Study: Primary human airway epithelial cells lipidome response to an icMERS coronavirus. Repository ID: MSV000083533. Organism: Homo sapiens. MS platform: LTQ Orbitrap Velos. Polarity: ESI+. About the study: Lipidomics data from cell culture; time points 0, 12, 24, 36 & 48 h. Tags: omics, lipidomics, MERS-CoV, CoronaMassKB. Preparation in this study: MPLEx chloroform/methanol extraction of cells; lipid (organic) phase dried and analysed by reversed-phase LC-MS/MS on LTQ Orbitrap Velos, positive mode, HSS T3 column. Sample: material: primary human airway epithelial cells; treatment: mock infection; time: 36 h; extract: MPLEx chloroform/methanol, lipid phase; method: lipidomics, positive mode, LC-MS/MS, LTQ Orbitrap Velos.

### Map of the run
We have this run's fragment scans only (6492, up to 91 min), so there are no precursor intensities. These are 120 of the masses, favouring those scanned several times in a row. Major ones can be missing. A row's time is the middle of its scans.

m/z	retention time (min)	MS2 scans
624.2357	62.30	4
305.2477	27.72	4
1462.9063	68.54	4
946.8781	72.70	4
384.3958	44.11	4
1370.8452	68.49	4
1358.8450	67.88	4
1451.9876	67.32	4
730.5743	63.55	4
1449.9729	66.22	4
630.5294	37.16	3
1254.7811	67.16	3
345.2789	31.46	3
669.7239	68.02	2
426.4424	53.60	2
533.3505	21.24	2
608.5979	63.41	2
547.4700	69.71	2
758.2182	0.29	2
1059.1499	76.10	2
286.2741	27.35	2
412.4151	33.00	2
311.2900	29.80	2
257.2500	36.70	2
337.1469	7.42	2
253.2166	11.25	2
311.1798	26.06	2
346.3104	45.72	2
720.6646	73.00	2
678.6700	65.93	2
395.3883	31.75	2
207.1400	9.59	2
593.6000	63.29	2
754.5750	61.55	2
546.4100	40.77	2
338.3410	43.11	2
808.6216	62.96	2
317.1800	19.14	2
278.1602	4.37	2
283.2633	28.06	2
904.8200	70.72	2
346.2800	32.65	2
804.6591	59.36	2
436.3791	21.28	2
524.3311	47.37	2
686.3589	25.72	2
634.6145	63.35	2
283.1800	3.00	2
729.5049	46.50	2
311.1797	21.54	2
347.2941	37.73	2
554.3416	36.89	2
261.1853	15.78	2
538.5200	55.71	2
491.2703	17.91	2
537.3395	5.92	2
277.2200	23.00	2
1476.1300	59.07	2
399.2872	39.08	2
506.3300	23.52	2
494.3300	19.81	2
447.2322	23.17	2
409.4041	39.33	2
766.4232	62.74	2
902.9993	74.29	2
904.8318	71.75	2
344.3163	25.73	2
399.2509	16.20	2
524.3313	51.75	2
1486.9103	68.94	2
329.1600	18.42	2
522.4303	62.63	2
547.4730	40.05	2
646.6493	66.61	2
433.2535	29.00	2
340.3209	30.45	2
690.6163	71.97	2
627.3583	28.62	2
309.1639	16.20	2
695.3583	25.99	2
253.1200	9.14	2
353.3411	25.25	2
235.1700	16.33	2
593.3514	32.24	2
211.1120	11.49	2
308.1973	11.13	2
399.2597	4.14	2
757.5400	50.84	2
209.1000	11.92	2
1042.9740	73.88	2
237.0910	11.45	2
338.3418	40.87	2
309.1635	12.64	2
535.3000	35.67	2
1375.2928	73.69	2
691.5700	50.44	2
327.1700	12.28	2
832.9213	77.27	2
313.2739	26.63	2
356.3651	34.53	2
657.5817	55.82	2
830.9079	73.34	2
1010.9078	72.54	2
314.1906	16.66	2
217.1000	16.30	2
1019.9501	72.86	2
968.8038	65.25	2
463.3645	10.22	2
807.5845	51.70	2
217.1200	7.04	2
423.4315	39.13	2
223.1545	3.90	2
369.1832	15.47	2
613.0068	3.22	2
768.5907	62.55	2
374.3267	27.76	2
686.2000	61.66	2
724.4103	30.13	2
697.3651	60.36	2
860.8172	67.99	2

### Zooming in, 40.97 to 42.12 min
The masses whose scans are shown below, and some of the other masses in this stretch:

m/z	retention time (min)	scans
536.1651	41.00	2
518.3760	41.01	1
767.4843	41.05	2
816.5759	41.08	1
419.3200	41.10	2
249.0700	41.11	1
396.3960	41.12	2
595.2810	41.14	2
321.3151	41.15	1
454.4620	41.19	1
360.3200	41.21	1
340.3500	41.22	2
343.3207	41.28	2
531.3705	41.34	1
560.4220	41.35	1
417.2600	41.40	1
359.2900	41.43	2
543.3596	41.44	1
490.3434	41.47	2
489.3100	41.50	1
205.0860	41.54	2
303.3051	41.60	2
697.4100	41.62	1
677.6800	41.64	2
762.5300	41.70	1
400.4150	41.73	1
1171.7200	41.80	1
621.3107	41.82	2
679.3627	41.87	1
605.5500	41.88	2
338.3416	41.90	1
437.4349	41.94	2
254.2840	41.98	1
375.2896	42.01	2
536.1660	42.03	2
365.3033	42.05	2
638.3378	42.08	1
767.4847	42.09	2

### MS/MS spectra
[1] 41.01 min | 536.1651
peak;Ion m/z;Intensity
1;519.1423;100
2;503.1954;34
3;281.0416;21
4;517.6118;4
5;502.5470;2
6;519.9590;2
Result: Likely siloxane background ion. This scan alone may not settle the call.

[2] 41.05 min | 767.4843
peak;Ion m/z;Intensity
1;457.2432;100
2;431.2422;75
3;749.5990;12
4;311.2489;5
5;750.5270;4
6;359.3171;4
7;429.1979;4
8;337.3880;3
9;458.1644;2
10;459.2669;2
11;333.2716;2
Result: Tentative composition C40H73NaO10P+. This scan alone may not settle the call.

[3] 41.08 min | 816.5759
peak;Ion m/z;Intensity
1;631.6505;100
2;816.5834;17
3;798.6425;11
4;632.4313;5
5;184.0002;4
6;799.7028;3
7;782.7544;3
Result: Ion formula C44H83NO10P+; adduct and structure open. This scan alone may not settle the call. Much of the strong signal is not assigned to this ion.

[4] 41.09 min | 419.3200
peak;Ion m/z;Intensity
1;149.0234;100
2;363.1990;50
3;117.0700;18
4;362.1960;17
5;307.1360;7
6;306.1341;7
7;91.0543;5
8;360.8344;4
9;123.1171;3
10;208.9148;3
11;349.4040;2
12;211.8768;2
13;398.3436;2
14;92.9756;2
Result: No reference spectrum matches. No formula scored well. Low-mass fragments fit 117.0700 C9H9+, 91.0543 C7H7+.

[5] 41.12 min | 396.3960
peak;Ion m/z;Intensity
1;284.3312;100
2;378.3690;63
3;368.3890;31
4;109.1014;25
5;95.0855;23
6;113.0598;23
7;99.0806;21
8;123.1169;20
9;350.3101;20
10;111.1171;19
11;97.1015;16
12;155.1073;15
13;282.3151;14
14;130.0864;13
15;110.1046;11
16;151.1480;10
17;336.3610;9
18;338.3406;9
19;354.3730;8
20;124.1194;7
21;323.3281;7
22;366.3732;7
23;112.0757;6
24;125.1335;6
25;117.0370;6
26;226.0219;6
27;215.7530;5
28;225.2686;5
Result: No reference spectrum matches. No formula scored well. Low-mass fragments fit 155.1073 C9H15O2+, 151.1480 C11H19+, 130.0864 C6H12NO2+, 123.1169 C9H15+, 113.0598 C6H9O2+, 112.0757 C6H10NO+, 111.1171 C8H15+, 109.1014 C8H13+, 99.0806 C6H11O+, 97.1015 C7H13+, 95.0855 C7H11+.

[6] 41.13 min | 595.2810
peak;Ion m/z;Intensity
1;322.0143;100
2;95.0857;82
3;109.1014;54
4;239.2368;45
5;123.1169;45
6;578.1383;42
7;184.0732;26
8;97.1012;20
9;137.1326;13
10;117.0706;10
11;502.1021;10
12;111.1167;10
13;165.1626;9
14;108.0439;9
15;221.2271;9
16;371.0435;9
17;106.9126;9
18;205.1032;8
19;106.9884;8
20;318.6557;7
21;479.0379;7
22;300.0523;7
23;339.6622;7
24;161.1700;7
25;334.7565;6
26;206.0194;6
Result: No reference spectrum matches. Tentative formulas, best first: C36H39N2O6+ 0.09. Low-mass fragments fit 137.1326 C10H17+, 123.1169 C9H15+, 117.0706 C9H9+, 111.1167 C8H15+, 109.1014 C8H13+, 97.1012 C7H13+, 95.0857 C7H11+.

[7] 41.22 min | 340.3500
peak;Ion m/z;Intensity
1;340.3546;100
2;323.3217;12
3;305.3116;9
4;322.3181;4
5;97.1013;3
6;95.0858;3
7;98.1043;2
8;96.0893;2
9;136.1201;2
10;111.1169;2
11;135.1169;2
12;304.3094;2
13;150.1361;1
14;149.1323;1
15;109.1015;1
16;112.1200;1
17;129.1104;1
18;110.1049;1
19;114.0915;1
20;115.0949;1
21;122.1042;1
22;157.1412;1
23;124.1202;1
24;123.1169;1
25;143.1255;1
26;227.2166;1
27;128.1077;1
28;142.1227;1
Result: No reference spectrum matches. No formula scored well. Low-mass fragments fit 135.1169 C10H15+, 128.1077 C7H14NO+, 123.1169 C9H15+, 114.0915 C6H12NO+, 111.1169 C8H15+, 109.1015 C8H13+, 97.1013 C7H13+, 95.0858 C7H11+.

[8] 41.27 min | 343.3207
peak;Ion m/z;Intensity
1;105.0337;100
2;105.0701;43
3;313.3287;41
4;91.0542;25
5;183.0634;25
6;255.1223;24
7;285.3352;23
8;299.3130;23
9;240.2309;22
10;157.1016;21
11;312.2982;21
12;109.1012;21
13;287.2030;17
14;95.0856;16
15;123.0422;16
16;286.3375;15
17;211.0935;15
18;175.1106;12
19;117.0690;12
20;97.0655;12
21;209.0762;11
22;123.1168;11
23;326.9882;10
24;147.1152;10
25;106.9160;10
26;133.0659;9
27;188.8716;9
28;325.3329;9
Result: Tentative composition C21H43O3+.

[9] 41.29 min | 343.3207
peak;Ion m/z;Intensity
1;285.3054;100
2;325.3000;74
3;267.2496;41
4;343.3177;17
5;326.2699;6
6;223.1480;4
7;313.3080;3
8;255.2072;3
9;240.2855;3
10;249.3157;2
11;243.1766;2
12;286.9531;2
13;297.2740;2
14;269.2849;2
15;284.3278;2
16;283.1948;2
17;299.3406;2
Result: Tentative composition C21H43O3+. This scan alone may not settle the call. Much of the strong signal is not assigned to this ion.

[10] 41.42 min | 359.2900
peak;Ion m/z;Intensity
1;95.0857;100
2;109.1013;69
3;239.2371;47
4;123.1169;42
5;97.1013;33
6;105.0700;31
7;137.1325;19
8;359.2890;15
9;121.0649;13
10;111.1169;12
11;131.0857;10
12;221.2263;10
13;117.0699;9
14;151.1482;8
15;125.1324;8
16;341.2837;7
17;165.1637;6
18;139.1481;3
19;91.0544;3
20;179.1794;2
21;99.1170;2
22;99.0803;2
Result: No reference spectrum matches. No formula scored well. Low-mass fragments fit 165.1637 C12H21+, 151.1482 C11H19+, 137.1325 C10H17+, 131.0857 C10H11+, 125.1324 C9H17+, 123.1169 C9H15+, 121.0649 C8H9O+, 117.0699 C9H9+, 111.1169 C8H15+, 109.1013 C8H13+, 105.0700 C8H9+, 97.1013 C7H13+, 95.0857 C7H11+.

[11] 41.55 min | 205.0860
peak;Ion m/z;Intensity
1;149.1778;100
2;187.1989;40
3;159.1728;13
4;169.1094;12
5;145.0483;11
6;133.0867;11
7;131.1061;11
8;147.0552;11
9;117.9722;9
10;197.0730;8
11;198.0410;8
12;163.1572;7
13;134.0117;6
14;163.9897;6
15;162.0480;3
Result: Tentative composition C12H13O3+. This scan alone may not settle the call. Much of the strong signal is not assigned to this ion.

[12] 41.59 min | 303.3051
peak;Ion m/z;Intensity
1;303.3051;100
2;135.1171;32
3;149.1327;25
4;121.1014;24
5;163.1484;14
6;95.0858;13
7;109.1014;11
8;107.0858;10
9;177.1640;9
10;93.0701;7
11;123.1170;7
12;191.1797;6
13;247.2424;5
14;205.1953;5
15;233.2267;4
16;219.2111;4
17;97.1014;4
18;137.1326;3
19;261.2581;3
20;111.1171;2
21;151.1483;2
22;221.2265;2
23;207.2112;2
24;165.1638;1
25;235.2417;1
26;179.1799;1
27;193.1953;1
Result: Ion formula C22H39+; adduct and structure open.
Chance of each structure for C22H38 [M+H]+:
- CCC=CCC=CCC=CCC=CCCCCCCCCC (in silico) (11%)
- none of these (89%)
Peaks:
- m/z 303.3051 C22H39+ precursor
- m/z 261.2581 C19H33+
- m/z 247.2424 C18H31+
- m/z 233.2267 C17H29+
- m/z 221.2265 C16H29+
- m/z 219.2111 C16H27+
- m/z 207.2112 C15H27+
- m/z 205.1953 C15H25+
- m/z 191.1797 C14H23+
- m/z 177.1640 C13H21+
- m/z 163.1484 C12H19+
- m/z 151.1483 C11H19+
- m/z 149.1327 C11H17+
- m/z 137.1326 C10H17+
- m/z 135.1171 C10H15+
- m/z 123.1170 C9H15+
- m/z 121.1014 C9H13+
- m/z 111.1171 C8H15+
- m/z 109.1014 C8H13+
- m/z 107.0858 C8H11+
- m/z 97.1014 C7H13+
- m/z 95.0858 C7H11+
- m/z 93.0701 C7H9+

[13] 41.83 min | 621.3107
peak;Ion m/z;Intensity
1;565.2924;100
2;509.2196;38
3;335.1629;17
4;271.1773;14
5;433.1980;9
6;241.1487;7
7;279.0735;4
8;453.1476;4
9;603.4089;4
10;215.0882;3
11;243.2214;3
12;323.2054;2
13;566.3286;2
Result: Ion formula C33H51O7P2+; adduct and structure open. This scan alone may not settle the call. Much of the strong signal is not assigned to this ion.

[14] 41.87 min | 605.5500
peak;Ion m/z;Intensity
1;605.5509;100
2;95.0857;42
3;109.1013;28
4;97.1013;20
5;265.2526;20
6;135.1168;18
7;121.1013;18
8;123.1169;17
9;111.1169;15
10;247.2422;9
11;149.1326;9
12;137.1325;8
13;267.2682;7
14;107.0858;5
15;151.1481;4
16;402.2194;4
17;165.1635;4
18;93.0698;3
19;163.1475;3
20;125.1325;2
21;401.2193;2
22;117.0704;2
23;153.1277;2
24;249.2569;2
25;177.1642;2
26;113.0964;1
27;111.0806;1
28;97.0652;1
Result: Ion formula C39H73O4+; adduct and structure open. Likely class: Glycerolipids.
Peaks:
- m/z 605.5509 C39H73O4+ precursor
- m/z 267.2682 C18H35O+
- m/z 265.2526 C18H33O+
- m/z 247.2422 C18H31+
- m/z 165.1635 C12H21+
- m/z 163.1475 C12H19+
- m/z 151.1481 C11H19+
- m/z 149.1326 C11H17+
- m/z 137.1325 C10H17+
- m/z 135.1168 C10H15+
- m/z 125.1325 C9H17+
- m/z 123.1169 C9H15+
- m/z 121.1013 C9H13+
- m/z 117.0704 C9H9+
- m/z 111.1169 C8H15+
- m/z 109.1013 C8H13+
- m/z 107.0858 C8H11+
- m/z 97.1013 C7H13+
- m/z 95.0857 C7H11+
- m/z 93.0698 C7H9+

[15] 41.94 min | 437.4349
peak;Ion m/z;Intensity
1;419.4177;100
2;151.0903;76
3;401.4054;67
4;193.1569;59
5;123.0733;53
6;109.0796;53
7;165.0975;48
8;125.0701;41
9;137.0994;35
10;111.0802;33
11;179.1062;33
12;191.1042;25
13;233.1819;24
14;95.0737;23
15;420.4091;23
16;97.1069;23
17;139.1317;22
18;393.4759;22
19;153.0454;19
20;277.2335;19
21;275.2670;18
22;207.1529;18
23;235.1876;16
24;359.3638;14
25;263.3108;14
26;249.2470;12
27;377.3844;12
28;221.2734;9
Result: Ion formula C29H57O2+; adduct and structure open. This scan alone may not settle the call. Much of the strong signal is not assigned to this ion.

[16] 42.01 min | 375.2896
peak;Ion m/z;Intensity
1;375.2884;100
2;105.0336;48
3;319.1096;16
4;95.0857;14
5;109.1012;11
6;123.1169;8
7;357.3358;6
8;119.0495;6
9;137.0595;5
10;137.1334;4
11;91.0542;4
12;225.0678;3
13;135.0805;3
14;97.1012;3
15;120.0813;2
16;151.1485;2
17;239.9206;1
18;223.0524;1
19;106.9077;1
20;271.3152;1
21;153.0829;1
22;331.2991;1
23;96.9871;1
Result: Tentative composition C24H39O3+.
Peaks:
- m/z 375.2884 C24H39O3+ precursor
- m/z 137.1334 C10H17+
- m/z 137.0595 C8H9O2+
- m/z 135.0805 C9H11O+
- m/z 123.1169 C9H15+
- m/z 119.0495 C8H7O+
- m/z 109.1012 C8H13+
- m/z 105.0336 C7H5O+
- m/z 97.1012 C7H13+
- m/z 95.0857 C7H11+
- m/z 91.0542 C7H7+

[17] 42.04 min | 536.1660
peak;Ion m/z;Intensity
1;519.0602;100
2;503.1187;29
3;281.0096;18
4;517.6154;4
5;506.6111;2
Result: Likely siloxane background ion. This scan alone may not settle the call.

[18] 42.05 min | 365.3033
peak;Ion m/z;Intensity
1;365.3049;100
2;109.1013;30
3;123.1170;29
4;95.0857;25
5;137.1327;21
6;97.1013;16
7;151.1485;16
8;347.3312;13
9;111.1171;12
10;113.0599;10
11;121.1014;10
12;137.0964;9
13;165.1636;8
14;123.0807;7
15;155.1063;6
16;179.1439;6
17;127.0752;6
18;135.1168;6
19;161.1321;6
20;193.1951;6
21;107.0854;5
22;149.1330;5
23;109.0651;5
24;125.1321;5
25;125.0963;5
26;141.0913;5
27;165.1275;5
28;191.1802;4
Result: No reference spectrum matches. No formula scored well. Low-mass fragments fit 165.1636 C12H21+, 161.1321 C12H17+, 151.1485 C11H19+, 149.1330 C11H17+, 141.0913 C8H13O2+, 137.1327 C10H17+, 137.0964 C9H13O+, 135.1168 C10H15+, 125.1321 C9H17+, 125.0963 C8H13O+, 123.1170 C9H15+, 123.0807 C8H11O+, 121.1014 C9H13+, 113.0599 C6H9O2+, 111.1171 C8H15+, 109.1013 C8H13+, 109.0651 C7H9O+, 107.0854 C8H11+, 97.1013 C7H13+, 95.0857 C7H11+.

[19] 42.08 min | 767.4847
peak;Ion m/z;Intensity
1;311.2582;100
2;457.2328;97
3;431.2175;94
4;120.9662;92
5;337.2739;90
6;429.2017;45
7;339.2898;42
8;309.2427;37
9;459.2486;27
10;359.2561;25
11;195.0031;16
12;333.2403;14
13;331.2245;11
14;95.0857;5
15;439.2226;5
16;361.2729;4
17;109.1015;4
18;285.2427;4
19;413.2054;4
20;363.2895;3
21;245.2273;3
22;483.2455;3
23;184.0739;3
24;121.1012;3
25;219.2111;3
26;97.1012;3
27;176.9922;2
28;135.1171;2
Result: C40H73NaO10P+; most likely C40H73O10P as [M+Na]+. No structure assigned.
Peaks:
- m/z 459.2486 C21H41NaO7P+
- m/z 457.2328 C21H39NaO7P+
- m/z 439.2226 C21H37NaO6P+
- m/z 431.2175 C19H37NaO7P+
- m/z 429.2017 C19H35NaO7P+
- m/z 359.2561 C21H36NaO3+
- m/z 339.2898 C21H39O3+
- m/z 337.2739 C21H37O3+
- m/z 333.2403 C19H34NaO3+
- m/z 331.2245 C19H32NaO3+
- m/z 311.2582 C19H35O3+
- m/z 309.2427 C19H33O3+
- m/z 285.2427 C17H33O3+
- m/z 195.0031 C3H9NaO6P+
- m/z 109.1015 C8H13+
- m/z 95.0857 C7H11+

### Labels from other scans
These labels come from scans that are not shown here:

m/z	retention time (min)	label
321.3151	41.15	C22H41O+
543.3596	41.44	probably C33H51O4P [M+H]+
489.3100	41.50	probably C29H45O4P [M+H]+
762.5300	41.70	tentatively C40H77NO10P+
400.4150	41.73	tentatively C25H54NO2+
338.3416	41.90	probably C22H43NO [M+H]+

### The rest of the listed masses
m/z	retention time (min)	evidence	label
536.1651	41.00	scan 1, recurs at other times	probably a siloxane background ion (perhaps background, or a peak's tail)
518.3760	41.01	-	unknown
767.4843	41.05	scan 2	tentatively C40H73NaO10P+
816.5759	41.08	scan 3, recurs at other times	probably C44H83NO10P+ (the spectrum may be mixed) (perhaps background, or a peak's tail)
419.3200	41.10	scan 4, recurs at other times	unknown (perhaps background, or a peak's tail)
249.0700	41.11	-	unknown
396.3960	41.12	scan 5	unknown
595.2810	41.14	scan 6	unknown
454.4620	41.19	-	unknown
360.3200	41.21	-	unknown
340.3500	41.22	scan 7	unknown
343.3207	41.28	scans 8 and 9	tentatively C21H43O3+
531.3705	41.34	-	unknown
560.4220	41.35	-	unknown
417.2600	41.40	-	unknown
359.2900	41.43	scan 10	unknown
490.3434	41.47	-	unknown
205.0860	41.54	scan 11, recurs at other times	tentatively C12H13O3+ (the spectrum may be mixed) (perhaps background, or a peak's tail)
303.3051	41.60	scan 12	C22H39+
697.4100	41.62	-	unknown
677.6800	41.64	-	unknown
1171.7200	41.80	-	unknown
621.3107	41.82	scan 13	probably C33H51O7P2+ (the spectrum may be mixed)
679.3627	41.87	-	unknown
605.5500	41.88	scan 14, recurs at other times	C39H73O4+ (perhaps background, or a peak's tail)
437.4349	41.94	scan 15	probably C29H57O2+ (the spectrum may be mixed)
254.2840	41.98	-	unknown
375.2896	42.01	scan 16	tentatively C24H39O3+
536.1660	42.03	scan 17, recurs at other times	probably a siloxane background ion (perhaps background, or a peak's tail)
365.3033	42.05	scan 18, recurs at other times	unknown (perhaps background, or a peak's tail)
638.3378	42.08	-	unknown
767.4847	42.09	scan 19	probably C40H73O10P [M+Na]+